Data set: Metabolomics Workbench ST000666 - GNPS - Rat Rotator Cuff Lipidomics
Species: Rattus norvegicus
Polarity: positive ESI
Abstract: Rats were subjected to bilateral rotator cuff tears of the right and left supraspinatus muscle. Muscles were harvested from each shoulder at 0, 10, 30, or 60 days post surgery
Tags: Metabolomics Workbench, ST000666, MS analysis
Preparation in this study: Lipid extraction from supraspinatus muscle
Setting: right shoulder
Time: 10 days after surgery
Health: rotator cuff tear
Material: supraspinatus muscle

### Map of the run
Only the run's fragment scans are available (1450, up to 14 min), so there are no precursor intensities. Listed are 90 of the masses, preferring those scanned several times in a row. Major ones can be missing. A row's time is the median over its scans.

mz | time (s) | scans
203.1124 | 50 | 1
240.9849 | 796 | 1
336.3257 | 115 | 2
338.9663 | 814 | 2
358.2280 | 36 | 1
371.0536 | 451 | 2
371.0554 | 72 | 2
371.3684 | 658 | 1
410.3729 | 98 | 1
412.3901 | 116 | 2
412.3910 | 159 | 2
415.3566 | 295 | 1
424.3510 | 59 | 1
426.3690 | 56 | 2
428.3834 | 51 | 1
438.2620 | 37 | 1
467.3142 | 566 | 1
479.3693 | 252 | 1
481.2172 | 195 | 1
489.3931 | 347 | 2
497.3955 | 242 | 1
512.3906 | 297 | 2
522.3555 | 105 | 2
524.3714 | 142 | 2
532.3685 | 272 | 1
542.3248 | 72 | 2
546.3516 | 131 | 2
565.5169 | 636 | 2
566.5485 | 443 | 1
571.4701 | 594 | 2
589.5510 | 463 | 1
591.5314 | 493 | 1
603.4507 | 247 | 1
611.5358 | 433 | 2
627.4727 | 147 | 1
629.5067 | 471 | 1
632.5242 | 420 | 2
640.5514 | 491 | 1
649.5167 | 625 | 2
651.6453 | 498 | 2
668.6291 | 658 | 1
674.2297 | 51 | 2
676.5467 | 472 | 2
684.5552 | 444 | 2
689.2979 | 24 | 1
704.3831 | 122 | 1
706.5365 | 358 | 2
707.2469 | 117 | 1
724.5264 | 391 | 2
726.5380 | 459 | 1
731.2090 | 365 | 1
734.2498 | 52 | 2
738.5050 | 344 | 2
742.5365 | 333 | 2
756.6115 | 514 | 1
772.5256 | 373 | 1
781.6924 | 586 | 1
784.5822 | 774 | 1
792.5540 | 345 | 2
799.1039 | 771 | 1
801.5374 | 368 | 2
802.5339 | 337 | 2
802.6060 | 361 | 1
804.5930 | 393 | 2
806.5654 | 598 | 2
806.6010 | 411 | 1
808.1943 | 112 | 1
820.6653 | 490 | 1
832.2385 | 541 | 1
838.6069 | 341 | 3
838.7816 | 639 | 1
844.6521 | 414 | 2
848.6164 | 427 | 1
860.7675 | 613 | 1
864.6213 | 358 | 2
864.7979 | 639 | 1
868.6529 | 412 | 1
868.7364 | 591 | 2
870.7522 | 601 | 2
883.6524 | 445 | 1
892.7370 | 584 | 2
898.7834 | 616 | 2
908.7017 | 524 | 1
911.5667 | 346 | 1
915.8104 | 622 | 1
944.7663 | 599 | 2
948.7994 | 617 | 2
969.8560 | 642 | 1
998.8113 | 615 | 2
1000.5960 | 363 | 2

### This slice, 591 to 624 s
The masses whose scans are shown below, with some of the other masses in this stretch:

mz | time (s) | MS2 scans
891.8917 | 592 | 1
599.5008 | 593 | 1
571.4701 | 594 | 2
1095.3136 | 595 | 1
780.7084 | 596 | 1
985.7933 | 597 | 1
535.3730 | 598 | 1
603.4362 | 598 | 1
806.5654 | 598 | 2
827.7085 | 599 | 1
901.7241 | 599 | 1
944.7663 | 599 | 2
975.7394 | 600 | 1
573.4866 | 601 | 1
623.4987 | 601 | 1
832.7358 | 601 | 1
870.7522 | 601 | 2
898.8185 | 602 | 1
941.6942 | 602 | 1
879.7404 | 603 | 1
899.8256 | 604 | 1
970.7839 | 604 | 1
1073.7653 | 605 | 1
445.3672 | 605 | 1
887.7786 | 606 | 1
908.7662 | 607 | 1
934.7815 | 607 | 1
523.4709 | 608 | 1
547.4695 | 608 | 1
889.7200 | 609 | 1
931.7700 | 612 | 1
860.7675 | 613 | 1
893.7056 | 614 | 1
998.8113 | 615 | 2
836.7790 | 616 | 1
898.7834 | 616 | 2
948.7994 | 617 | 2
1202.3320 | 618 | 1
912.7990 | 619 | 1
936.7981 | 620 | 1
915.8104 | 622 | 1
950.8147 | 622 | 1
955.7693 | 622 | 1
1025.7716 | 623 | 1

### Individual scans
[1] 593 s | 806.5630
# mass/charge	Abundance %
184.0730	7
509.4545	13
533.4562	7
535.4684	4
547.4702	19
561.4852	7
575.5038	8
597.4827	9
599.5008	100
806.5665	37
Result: A weak lead: PC 36:3, C44H82NO8P, [M+Na]+. Another ion of the same compound would help confirm this. Estimated probability 0.56.

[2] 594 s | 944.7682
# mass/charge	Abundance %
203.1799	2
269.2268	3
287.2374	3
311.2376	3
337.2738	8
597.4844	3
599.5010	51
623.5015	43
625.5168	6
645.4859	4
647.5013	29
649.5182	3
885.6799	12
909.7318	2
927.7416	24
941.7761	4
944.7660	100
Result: Assigned product ions: 927.7416 C61H99O6+, 647.5013 C43H67O4+, 623.5015 C41H67O4+, 599.5010 C39H67O4+. Ion formula C61H102NO6+; adduct and structure open. Estimated probability 1.00. Class: Glycerolipids.

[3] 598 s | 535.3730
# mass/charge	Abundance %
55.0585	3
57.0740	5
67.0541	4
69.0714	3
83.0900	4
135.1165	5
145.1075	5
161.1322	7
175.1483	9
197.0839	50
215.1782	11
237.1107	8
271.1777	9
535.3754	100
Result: Low-mass fragments fit 161.1322 C12H17+, 135.1165 C10H15+, 67.0541 C5H7+.

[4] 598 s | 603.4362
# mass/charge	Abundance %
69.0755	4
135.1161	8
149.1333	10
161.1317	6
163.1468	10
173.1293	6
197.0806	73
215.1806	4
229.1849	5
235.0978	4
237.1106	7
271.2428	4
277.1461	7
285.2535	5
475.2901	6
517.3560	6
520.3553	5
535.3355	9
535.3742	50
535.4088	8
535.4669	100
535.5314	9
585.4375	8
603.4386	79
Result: Neutral losses: C5H8 to 535.3742. Low-mass fragments fit 161.1317 C12H17+, 149.1333 C11H17+, 135.1161 C10H15+.

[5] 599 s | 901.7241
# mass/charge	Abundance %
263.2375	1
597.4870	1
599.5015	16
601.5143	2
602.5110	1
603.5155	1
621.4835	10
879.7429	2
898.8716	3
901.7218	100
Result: Best ion formula, uncertain: C57H98NaO6+.

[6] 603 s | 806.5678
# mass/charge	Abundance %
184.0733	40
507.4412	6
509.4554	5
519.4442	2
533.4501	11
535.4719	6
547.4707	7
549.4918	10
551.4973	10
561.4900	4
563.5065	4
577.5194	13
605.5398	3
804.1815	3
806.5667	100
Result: Level 3: PC 38:6 | C46H80NO8P | [M+H]+. Sum composition; the individual chains are not resolved.

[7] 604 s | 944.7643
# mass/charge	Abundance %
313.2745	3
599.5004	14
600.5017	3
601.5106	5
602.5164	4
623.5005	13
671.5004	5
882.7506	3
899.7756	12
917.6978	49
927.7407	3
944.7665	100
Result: Assigned product ions: 927.7407 C61H99O6+, 671.5004 C45H67O4+, 623.5005 C41H67O4+, 602.5164 C38H68NO4+, 599.5004 C39H67O4+, 313.2745 C19H37O3+. Best ion formula, uncertain: C61H102NO6+. Estimated probability 0.80.

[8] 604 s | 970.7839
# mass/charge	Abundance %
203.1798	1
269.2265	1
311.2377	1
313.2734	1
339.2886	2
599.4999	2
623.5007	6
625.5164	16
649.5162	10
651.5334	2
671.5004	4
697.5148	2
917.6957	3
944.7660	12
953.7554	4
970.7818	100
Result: Ion formula C63H104NO6+; adduct and structure open. Estimated probability 0.99. Class: Glycerolipids.

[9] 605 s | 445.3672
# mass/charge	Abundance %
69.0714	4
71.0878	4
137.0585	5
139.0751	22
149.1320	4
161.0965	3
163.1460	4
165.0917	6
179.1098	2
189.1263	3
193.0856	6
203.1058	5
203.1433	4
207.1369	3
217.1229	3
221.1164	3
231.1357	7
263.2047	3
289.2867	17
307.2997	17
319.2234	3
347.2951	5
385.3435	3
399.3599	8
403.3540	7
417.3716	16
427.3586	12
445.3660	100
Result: Ion formula C29H49O3+; adduct and structure open. Estimated probability 0.98.

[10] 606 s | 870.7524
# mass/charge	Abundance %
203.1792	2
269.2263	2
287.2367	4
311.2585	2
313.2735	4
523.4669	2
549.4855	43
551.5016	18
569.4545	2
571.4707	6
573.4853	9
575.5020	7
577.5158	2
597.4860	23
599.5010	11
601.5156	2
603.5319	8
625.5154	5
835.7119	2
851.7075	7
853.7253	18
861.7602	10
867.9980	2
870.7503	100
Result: Lipid: TG 52:5 (C55H96O6, [M+NH4]+).

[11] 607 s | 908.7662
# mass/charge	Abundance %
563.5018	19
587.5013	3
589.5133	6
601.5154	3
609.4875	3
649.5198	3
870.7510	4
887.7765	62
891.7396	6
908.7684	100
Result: Level 3: TG 55:7 | C58H98O6 | [M+NH4]+.

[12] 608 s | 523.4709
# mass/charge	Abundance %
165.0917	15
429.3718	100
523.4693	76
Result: Formula candidates: C33H63O4+ 0.51. If right, neutral C33H62O4, [M+H]+.

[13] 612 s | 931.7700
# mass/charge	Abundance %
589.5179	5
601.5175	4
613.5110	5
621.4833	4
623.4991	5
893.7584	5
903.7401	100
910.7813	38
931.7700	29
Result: Neutral losses: C2H4 to 903.7401. Best ion formula, uncertain: C61H103O6+.

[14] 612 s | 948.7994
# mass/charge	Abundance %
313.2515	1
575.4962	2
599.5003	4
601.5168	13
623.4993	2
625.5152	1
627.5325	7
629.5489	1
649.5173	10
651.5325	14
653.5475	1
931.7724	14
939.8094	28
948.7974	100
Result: Assigned product ions: 931.7724 C61H103O6+, 651.5325 C43H71O4+, 649.5173 C43H69O4+, 601.5168 C39H69O4+. [M+NH4]+ of TG 58:8, C61H102O6 (rule-based lipid annotation).

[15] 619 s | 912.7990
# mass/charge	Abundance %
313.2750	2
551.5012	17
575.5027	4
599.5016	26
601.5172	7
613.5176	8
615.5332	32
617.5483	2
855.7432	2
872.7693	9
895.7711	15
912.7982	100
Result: Ion formula C58H106NO6+; adduct and structure open. Estimated probability 0.99.

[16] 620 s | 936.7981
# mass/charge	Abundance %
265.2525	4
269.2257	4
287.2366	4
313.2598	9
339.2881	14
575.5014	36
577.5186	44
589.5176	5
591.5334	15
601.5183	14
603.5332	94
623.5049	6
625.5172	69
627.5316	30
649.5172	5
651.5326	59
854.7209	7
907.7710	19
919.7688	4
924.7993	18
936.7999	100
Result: Lipid: TG 57:7 (C60H102O6, [M+NH4]+).

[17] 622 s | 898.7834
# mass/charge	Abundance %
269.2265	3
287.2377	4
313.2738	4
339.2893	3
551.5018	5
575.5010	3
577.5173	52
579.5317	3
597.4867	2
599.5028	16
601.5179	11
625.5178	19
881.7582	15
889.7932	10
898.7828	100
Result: Level 3: TG 54:5 | C57H100O6 | [M+NH4]+.

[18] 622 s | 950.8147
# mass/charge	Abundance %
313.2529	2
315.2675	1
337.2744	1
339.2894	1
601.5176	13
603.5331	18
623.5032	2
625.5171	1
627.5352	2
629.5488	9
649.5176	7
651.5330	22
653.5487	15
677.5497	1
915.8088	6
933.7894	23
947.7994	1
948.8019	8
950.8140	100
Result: Ion formula C61H108NO6+; adduct and structure open. Estimated probability 1.00.

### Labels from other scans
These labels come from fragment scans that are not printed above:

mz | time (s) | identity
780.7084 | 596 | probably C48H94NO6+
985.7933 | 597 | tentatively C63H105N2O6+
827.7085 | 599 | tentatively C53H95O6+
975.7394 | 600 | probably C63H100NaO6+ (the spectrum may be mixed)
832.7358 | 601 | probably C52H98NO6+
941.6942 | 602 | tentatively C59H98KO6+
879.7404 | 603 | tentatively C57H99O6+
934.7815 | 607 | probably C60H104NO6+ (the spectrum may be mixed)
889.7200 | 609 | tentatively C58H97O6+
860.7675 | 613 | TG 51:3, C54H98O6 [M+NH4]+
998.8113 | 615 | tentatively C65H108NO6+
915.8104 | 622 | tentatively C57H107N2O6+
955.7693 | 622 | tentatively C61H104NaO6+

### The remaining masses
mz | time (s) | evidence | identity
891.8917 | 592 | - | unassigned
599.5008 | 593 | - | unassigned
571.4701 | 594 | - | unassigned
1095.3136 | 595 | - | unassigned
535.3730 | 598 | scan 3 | unassigned
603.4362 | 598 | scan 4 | unassigned
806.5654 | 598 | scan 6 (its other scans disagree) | PC 38:6, C46H80NO8P [M+H]+
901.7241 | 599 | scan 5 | tentatively C57H98NaO6+
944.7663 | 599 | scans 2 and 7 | C61H102NO6+
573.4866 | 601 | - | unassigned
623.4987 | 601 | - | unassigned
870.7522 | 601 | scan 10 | TG 52:5, C55H96O6 [M+NH4]+
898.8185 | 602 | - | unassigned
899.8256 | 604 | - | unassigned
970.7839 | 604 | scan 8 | C63H104NO6+
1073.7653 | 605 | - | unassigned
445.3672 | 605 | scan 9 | C29H49O3+
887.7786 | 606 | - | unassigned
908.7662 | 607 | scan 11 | TG 55:7, C58H98O6 [M+NH4]+
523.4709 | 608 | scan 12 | unassigned
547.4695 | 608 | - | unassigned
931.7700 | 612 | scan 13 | tentatively C61H103O6+
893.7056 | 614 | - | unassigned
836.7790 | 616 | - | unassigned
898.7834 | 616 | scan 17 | TG 54:5, C57H100O6 [M+NH4]+
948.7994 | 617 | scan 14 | TG 58:8, C61H102O6 [M+NH4]+
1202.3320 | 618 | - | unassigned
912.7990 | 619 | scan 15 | C58H106NO6+
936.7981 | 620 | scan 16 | TG 57:7, C60H102O6 [M+NH4]+
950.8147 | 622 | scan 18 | C61H108NO6+
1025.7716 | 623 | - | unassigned